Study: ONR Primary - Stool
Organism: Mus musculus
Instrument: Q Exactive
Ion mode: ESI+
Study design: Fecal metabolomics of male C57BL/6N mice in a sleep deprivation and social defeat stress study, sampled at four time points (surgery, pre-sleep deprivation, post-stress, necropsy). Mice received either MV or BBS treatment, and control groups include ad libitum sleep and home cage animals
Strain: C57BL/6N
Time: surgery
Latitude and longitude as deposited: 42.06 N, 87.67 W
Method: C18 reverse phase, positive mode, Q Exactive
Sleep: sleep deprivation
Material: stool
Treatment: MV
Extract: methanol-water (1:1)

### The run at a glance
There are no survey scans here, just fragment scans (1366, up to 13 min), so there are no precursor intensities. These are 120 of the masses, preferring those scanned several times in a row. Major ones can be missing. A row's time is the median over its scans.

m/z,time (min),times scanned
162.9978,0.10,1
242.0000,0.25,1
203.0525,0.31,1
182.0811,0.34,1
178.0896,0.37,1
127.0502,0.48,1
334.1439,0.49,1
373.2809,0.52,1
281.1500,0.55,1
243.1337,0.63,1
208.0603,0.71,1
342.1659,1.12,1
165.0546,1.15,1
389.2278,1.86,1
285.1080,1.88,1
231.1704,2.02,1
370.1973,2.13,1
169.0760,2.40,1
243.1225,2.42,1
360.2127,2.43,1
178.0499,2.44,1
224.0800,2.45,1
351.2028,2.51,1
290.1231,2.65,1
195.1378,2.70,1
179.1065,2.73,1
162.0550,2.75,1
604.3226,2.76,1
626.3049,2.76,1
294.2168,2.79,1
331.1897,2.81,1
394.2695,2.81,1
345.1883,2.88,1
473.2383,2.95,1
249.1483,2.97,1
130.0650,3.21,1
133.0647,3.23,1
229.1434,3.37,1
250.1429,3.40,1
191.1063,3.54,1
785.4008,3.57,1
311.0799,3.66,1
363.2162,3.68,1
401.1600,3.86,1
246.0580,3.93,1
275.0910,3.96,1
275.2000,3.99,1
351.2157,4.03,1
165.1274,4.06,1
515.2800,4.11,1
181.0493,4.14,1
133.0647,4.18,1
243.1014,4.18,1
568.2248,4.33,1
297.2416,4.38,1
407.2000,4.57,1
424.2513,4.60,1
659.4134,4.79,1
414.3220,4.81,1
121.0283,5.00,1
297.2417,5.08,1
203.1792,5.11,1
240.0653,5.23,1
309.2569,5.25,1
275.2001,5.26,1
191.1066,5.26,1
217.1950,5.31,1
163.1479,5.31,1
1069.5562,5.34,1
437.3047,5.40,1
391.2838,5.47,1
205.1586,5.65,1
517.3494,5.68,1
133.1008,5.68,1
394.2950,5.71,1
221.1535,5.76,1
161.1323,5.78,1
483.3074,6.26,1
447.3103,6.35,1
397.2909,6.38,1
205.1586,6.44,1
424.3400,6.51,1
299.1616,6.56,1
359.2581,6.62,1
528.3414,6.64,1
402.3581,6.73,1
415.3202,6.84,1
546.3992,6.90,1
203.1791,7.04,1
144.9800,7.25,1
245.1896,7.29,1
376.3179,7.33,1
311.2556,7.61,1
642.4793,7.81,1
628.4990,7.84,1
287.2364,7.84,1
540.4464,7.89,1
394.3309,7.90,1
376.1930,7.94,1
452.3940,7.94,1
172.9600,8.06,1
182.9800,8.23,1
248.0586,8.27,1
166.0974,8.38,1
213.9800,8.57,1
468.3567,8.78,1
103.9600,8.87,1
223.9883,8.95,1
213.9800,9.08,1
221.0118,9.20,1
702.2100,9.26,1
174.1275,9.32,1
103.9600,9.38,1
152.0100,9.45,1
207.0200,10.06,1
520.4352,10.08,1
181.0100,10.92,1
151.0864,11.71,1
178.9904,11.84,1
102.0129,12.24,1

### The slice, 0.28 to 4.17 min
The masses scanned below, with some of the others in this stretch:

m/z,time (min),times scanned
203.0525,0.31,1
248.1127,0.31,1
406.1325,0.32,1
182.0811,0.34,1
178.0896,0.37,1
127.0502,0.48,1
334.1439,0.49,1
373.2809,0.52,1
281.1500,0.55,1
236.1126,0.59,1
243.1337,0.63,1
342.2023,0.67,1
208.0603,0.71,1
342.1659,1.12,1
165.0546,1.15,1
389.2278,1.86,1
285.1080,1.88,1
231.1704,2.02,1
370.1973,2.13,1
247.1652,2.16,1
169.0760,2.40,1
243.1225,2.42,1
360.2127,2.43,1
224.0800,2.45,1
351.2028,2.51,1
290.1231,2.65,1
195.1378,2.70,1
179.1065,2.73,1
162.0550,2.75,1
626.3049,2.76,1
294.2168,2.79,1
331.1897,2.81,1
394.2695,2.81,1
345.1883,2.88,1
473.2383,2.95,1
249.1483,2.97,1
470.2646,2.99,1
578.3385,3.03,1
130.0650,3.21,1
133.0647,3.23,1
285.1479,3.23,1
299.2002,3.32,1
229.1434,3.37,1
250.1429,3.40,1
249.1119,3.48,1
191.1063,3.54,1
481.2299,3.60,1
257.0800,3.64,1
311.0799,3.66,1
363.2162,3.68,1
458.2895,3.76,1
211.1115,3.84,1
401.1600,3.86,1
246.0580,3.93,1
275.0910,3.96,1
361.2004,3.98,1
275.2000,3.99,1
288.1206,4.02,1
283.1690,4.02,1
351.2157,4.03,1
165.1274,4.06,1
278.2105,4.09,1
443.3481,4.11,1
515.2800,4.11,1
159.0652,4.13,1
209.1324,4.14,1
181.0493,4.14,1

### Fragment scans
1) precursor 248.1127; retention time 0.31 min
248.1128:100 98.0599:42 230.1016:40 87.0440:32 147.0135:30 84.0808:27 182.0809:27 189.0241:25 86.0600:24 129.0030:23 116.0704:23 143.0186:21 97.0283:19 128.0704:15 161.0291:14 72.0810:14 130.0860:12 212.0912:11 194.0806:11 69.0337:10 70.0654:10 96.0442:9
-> Ion formula C10H18NO6+; adduct and structure open. Likely class: Carboxylic acids and derivatives.
Peaks:
  248.1128 precursor
  230.1016 C10H16NO5+
  212.0912 C10H14NO4+
  194.0806 C10H12NO3+
  182.0809 C9H12NO3+
  130.0860 C6H12NO2+
  128.0704 C6H10NO2+
  116.0704 C5H10NO2+
  98.0599 C5H8NO+
  97.0283 C5H5O2+
  96.0442 C5H6NO+
  87.0440 C4H7O2+
  86.0600 C4H8NO+
  84.0808 C5H10N+
  72.0810 C4H10N+
  70.0654 C4H8N+
  69.0337 C4H5O+

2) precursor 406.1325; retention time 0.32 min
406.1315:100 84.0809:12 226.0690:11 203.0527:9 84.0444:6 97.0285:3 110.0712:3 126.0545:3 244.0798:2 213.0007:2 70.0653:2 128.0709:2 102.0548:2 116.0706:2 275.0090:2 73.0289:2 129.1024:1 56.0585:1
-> Ion C14H25NNaO11+, likely [M+Na]+ of C14H25NO11; structure open. Likely class: Organooxygen compounds.
Peaks:
  406.1315 precursor
  244.0798 C8H15NNaO6+
  226.0690 C8H13NNaO5+
  213.0007 C6H6NaO7+
  203.0527 C6H12NaO6+
  128.0709 C6H10NO2+
  126.0545 C6H8NO2+
  116.0706 C5H10NO2+
  102.0548 C4H8NO2+
  97.0285 C5H5O2+
  84.0809 C5H10N+
  84.0444 C4H6NO+
  73.0289 C3H5O2+
  70.0653 C4H8N+
Ranked candidates for C14H25NO11 [M+Na]+:
  GlcNAcbeta1-3Galbeta, CC(=O)NC1C(OC2C(O)C(O)OC(CO)C2O)OC(CO)C(O)C1O 0.18
  beta-GalNAc-(1->4)-Gal, CC(=O)NC1C(OC2C(CO)OC(O)C(O)C2O)OC(CO)C(O)C1O 0.06
  Glycan Lacto-N-biose, CC(=O)NC1C(O)OC(CO)C(O)C1OC1OC(CO)C(O)C(O)C1O 0.04
  1D-myo-inositol 2-acetamido-2-deoxy-glucopyranoside, CC(=O)NC1C(OC2C(O)C(O)C(O)C(O)C2O)OC(CO)C(O)C1O 0.03
  CC(=O)NC1C(CO)OC(O)C(O)C1OC1OC(CO)C(O)C(O)C1O 0.03
  not listed 0.66

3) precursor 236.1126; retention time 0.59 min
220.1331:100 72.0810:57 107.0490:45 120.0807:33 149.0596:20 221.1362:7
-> Best ion formula, uncertain: C9H18NO6+. Another ion of the same compound would help confirm this.
Peaks:
  120.0807 C8H10N+
  107.0490 C7H7O+
  72.0810 C4H10N+

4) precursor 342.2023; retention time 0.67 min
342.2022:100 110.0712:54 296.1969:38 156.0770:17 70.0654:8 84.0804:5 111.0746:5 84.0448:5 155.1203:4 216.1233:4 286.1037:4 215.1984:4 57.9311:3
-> Ion C16H28N3O5+, likely [M+H]+ of C16H27N3O5; structure open. Likely class: Carboxylic acids and derivatives.
Peaks:
  342.2022 precursor
  296.1969 C15H26N3O3+
  216.1233 C10H18NO4+
  156.0770 C6H10N3O2+
  110.0712 C5H8N3+
  84.0804 C5H10N+
  84.0448 C4H6NO+
  70.0654 C4H8N+
Ranked candidates for C16H27N3O5 [M+H]+:
  O=C(CC(O)CCCCCCCO)NC(Cc1cnc[nH]1)C(=O)O (in silico) 0.16
  not listed 0.84

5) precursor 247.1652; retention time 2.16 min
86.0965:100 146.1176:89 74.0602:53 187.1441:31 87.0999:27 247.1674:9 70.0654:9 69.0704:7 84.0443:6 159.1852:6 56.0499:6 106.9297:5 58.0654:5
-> Level 3: related to the [M+H]+ ion of Thr-Ile, CCC(C)C(NC(=O)C(N)C(C)O)C(=O)O, with +CH2 (+14.0157 Da). Formula C11H22N2O4, [M+H]+. Probably one more CH2 (methylated form or homolog); the site is not known. The scaffold is a hypothesis.
Peaks:
  247.1674 precursor
  187.1441 C9H19N2O2+
  146.1176 C7H16NO2+
  86.0965 C5H12N+
  84.0443 C4H6NO+
  74.0602 C3H8NO+
  70.0654 C4H8N+
  69.0704 C5H9+
  58.0654 C3H8N+
  56.0499 C3H6N+

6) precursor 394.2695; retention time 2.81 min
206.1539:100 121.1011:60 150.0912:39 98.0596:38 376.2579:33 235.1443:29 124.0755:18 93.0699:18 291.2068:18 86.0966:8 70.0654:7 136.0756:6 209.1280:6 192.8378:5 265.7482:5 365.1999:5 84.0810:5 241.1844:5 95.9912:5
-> Best ion formula, uncertain: C21H36N3O4+.
Peaks:
  376.2579 C21H34N3O3+
  291.2068 C17H27N2O2+
  235.1443 C13H19N2O2+
  209.1280 C11H17N2O2+
  206.1539 C13H20NO+
  150.0912 C9H12NO+
  136.0756 C8H10NO+
  124.0755 C7H10NO+
  121.1011 C9H13+
  98.0596 C5H8NO+
  93.0699 C7H9+
  86.0966 C5H12N+
  84.0810 C5H10N+
  70.0654 C4H8N+

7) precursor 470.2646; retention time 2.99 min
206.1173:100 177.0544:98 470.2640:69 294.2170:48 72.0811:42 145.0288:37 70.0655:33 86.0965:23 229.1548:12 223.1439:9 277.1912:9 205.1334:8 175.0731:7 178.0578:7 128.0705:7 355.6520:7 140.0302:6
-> Ion C26H36N3O5+, likely [M+H]+ of C26H35N3O5; structure open. Likely class: Cinnamic acids and derivatives.
Peaks:
  470.2640 precursor
  294.2170 C16H28N3O2+
  277.1912 C16H25N2O2+
  229.1548 C11H21N2O3+
  223.1439 C12H19N2O2+
  206.1173 C12H16NO2+
  205.1334 C12H17N2O+
  177.0544 C10H9O3+
  145.0288 C9H5O2+
  128.0705 C6H10NO2+
  86.0965 C5H12N+
  72.0811 C4H10N+
  70.0655 C4H8N+
Ranked candidates for C26H35N3O5 [M+H]+:
  COc1cc(C=CC(=O)N(CCCCN)CCCNC(=O)CCc2ccc(O)cc2)ccc1O (in silico) 0.09
  COc1cc(C=CC(=O)NCCCCNCCCNC(=O)CCc2ccc(O)cc2)ccc1O (in silico) 0.07
  not listed 0.84

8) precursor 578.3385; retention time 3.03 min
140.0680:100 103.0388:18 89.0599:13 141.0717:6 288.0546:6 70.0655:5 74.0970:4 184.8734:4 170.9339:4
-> By mass alone: 103.0388 C4H7O3+, 89.0599 C4H9O2+, 70.0655 C4H8N+.

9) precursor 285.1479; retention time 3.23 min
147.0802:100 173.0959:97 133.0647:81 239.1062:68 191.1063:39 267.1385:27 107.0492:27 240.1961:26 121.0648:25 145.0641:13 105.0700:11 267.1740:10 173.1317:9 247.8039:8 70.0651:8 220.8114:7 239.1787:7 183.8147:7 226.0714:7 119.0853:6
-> Ion formula C18H21O3+; adduct and structure open.
Peaks:
  267.1385 C18H19O2+
  239.1062 C16H15O2+
  191.1063 C12H15O2+
  173.1317 C13H17+
  173.0959 C12H13O+
  147.0802 C10H11O+
  145.0641 C10H9O+
  133.0647 C9H9O+
  121.0648 C8H9O+
  119.0853 C9H11+
  107.0492 C7H7O+
  105.0700 C8H9+

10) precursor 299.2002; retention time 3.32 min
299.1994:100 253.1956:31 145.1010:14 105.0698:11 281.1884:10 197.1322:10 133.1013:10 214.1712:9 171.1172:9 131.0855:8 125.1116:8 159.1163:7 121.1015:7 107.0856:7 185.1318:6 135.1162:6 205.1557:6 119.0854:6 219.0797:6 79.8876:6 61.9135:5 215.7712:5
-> Ion formula C20H27O2+; adduct and structure open. Likely class: Prenol lipids.
Peaks:
  299.1994 precursor
  253.1956 C19H25+
  214.1712 C16H22+•
  197.1322 C15H17+
  185.1318 C14H17+
  171.1172 C13H15+
  159.1163 C12H15+
  145.1010 C11H13+
  135.1162 C10H15+
  133.1013 C10H13+
  131.0855 C10H11+
  121.1015 C9H13+
  119.0854 C9H11+
  107.0856 C8H11+
  105.0698 C8H9+

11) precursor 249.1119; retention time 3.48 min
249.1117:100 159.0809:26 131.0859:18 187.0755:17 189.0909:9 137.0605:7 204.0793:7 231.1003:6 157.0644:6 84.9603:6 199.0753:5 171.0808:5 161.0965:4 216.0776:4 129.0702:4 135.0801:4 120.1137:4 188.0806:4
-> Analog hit: 1-[3-hydroxy-2-(2-hydroxypropan-2-yl)-2,3-dihydro-1-benzofuran-5-yl]ethanone | CC(=O)c1ccc2c(c1)C(O)C(C(C)(C)O)O2 | [M+H-H2O]+ | delta +30.0106 | +CH2O. Ion formula C14H17O4+. Treat the relationship as a lead only.
Peaks:
  249.1117 precursor
  216.0776 C13H12O3+•
  199.0753 C13H11O2+
  189.0909 C12H13O2+
  187.0755 C12H11O2+
  171.0808 C12H11O+
  161.0965 C11H13O+
  159.0809 C11H11O+
  157.0644 C11H9O+
  135.0801 C9H11O+
  131.0859 C10H11+
  129.0702 C10H9+

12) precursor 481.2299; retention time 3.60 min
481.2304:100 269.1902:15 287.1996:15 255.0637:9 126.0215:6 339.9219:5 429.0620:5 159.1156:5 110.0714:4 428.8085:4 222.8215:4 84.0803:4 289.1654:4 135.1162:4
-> Ion C25H34N2NaO6+, likely [M+Na]+ of C25H34N2O6; structure open. Likely class: Phenols. Another ion of the same compound would help confirm this.
Peaks:
  481.2304 precursor
  289.1654 C14H25O6+
  287.1996 C19H27O2+
  269.1902 C19H25O+
  135.1162 C10H15+
  84.0803 C5H10N+

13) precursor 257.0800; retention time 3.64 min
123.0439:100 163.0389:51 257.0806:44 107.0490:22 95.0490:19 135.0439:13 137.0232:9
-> Level 2: Dihydrodaidzein | C15H12O4 | [M+H]+ | C1(=O)c2ccc(O)cc2OCC1c1ccc(O)cc1. Belongs to Phenylpropanoids and polyketides > Isoflavonoids.
Peaks:
  257.0806 precursor
  163.0389 C9H7O3+ (piece *C1COc2cc(O)ccc2C1=O)
  137.0232 C7H5O3+
  135.0439 C8H7O2+
  123.0439 C7H7O2+
  107.0490 C7H7O+
  95.0490 C6H7O+ (piece *c1ccc(O)cc1)

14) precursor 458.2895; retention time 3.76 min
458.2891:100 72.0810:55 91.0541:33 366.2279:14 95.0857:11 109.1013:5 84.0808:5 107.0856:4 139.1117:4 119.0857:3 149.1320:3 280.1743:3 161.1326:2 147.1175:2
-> Best ion formula, uncertain: C27H40NO5+.
Peaks:
  458.2891 precursor
  366.2279 C20H32NO5+
  161.1326 C12H17+
  149.1320 C11H17+
  147.1175 C11H15+
  139.1117 C9H15O+
  119.0857 C9H11+
  109.1013 C8H13+
  107.0856 C8H11+
  95.0857 C7H11+
  91.0541 C7H7+
  84.0808 C5H10N+
  72.0810 C4H10N+

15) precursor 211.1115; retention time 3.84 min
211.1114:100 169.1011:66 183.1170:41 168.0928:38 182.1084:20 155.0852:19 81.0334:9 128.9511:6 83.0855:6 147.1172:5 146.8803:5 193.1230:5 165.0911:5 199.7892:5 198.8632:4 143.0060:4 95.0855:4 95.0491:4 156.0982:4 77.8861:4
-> Ion formula C15H15O+; adduct and structure open.
Peaks:
  211.1114 precursor
  183.1170 C14H15+
  182.1084 C14H14+•
  169.1011 C13H13+
  168.0928 C13H12+•
  155.0852 C12H11+
  95.0855 C7H11+
  95.0491 C6H7O+
  81.0334 C5H5O+

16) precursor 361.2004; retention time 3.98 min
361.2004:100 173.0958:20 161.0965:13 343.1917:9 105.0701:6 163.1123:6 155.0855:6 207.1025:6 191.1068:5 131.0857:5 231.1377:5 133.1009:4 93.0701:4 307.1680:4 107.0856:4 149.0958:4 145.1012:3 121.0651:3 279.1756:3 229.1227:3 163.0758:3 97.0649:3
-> Level 4: C21H29O5+.
Peaks:
  361.2004 precursor
  343.1917 C21H27O4+
  307.1680 C21H23O2+
  231.1377 C15H19O2+
  229.1227 C15H17O2+
  191.1068 C12H15O2+
  173.0958 C12H13O+
  163.1123 C11H15O+
  163.0758 C10H11O2+
  161.0965 C11H13O+
  155.0855 C12H11+
  149.0958 C10H13O+
  145.1012 C11H13+
  133.1009 C10H13+
  131.0857 C10H11+
  121.0651 C8H9O+
  107.0856 C8H11+
  105.0701 C8H9+
  97.0649 C6H9O+
  93.0701 C7H9+

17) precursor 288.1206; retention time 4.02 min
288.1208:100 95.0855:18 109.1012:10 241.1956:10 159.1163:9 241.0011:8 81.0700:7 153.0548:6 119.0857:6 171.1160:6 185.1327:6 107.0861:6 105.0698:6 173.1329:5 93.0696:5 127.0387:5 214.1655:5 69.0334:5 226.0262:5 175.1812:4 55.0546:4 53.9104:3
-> Ion C14H19NNaO4+, likely [M+Na]+ of C14H19NO4; structure open. Another ion of the same compound would help confirm this.
Peaks:
  288.1208 precursor
  173.1329 C13H17+
  171.1160 C13H15+
  159.1163 C12H15+
  153.0548 C8H9O3+
  127.0387 C6H7O3+
  119.0857 C9H11+
  109.1012 C8H13+
  107.0861 C8H11+
  105.0698 C8H9+
  95.0855 C7H11+
  93.0696 C7H9+
  81.0700 C6H9+
  69.0334 C4H5O+
  55.0546 C4H7+

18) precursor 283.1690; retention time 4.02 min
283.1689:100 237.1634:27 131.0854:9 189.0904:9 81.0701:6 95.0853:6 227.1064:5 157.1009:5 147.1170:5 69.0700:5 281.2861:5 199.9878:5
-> Ion formula C19H23O2+; adduct and structure open. Possibly formed in the source.
Peaks:
  283.1689 precursor
  237.1634 C18H21+
  227.1064 C15H15O2+
  189.0904 C12H13O2+
  157.1009 C12H13+
  147.1170 C11H15+
  131.0854 C10H11+
  95.0853 C7H11+
  81.0701 C6H9+
  69.0700 C5H9+

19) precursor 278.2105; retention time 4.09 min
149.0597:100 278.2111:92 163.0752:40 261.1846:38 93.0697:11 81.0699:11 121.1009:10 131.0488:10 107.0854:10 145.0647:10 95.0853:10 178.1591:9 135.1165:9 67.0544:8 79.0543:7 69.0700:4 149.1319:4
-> Ion formula C17H28NO2+; adduct and structure open.
Peaks:
  278.2111 precursor
  261.1846 C17H25O2+
  178.1591 C12H20N+
  163.0752 C10H11O2+
  149.1319 C11H17+
  149.0597 C9H9O2+
  145.0647 C10H9O+
  135.1165 C10H15+
  131.0488 C9H7O+
  121.1009 C9H13+
  107.0854 C8H11+
  95.0853 C7H11+
  93.0697 C7H9+
  81.0699 C6H9+
  79.0543 C6H7+
  69.0700 C5H9+
  67.0544 C5H7+

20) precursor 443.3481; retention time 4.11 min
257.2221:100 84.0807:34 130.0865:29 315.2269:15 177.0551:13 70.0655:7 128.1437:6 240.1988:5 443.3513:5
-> Ion C24H47N2O5+, likely [M+H]+ of C24H46N2O5; structure open. A better scan would help confirm this.
Peaks:
  443.3513 precursor
  315.2269 C16H31N2O4+
  257.2221 C14H29N2O2+
  177.0551 C10H9O3+
  130.0865 C6H12NO2+
  128.1437 C8H18N+
  84.0807 C5H10N+
  70.0655 C4H8N+

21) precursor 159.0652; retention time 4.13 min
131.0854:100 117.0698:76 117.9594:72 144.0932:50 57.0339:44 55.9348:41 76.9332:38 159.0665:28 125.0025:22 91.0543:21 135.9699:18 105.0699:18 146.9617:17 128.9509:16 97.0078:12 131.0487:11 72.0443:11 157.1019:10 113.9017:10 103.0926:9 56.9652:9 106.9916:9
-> Best ion formula, uncertain: C7H11O4+. A better scan would help confirm this.

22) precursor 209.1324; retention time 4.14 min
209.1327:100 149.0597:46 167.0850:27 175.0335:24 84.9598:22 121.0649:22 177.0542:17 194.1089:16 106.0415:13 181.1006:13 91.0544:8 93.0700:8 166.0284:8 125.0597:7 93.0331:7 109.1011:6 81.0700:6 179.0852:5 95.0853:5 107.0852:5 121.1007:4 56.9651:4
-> Best ion formula, uncertain: C16H17+. A better scan would help confirm this.

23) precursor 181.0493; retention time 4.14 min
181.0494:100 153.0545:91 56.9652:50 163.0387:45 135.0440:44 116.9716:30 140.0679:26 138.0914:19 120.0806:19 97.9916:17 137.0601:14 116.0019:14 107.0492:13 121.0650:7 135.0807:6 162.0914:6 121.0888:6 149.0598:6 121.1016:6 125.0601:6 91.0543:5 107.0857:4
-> Mass differences fit H2O to 163.0387, CO to 153.0545, CO2 to 137.0601, CH2O2 to 135.0440. By mass alone: 153.0545 C8H9O3+, 137.0601 C8H9O2+, 125.0601 C7H9O2+, 121.0650 C8H9O+, 107.0492 C7H7O+, 91.0543 C7H7+.

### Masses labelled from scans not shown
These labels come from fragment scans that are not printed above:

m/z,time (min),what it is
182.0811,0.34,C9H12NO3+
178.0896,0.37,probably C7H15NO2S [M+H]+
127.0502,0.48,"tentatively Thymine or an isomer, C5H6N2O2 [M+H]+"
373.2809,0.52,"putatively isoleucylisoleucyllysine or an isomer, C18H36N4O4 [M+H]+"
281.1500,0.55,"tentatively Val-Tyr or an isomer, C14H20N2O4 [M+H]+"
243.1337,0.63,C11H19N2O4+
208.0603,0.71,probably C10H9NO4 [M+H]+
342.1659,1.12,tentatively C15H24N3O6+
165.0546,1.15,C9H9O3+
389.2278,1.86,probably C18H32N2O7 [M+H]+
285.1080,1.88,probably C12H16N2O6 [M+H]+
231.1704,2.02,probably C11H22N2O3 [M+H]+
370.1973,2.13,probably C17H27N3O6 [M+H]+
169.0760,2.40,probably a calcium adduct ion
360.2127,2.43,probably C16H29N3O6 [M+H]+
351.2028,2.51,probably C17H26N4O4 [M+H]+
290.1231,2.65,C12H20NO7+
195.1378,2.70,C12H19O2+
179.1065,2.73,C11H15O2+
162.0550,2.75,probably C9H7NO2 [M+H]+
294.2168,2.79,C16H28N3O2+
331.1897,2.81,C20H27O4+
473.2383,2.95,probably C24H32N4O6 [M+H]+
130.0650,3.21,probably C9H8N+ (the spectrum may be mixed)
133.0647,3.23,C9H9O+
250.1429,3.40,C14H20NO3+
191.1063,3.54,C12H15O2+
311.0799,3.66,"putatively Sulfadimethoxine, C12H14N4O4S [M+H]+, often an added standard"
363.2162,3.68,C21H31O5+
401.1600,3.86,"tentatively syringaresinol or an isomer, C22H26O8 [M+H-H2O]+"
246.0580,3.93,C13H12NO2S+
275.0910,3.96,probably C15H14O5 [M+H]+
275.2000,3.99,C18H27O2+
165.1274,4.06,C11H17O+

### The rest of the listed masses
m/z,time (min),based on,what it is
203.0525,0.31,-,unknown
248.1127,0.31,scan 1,C10H18NO6+
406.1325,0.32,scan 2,probably C14H25NO11 [M+Na]+
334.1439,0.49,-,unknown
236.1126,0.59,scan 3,tentatively C9H18NO6+
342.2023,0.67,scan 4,probably C16H27N3O5 [M+H]+
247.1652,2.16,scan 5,probably C11H22N2O4 [M+H]+
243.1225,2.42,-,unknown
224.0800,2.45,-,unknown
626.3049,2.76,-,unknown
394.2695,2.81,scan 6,tentatively C21H36N3O4+
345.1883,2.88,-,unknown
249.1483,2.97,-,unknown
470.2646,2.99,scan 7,probably C26H35N3O5 [M+H]+
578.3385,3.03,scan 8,unknown
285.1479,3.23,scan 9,C18H21O3+
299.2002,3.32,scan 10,C20H27O2+
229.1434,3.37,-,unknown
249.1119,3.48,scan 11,C14H17O4+
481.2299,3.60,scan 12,probably C25H34N2O6 [M+Na]+
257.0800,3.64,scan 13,"putatively Dihydrodaidzein, C15H12O4 [M+H]+"
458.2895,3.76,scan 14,tentatively C27H40NO5+
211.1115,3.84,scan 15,C15H15O+
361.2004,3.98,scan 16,C21H29O5+
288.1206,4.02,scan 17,probably C14H19NO4 [M+Na]+
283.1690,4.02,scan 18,C19H23O2+
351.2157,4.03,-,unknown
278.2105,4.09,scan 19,C17H28NO2+
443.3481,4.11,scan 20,probably C24H46N2O5 [M+H]+
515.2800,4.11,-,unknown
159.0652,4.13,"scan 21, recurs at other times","tentatively C7H11O4+ (perhaps background, or a peak's tail)"
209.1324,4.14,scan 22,tentatively C16H17+
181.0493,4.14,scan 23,unknown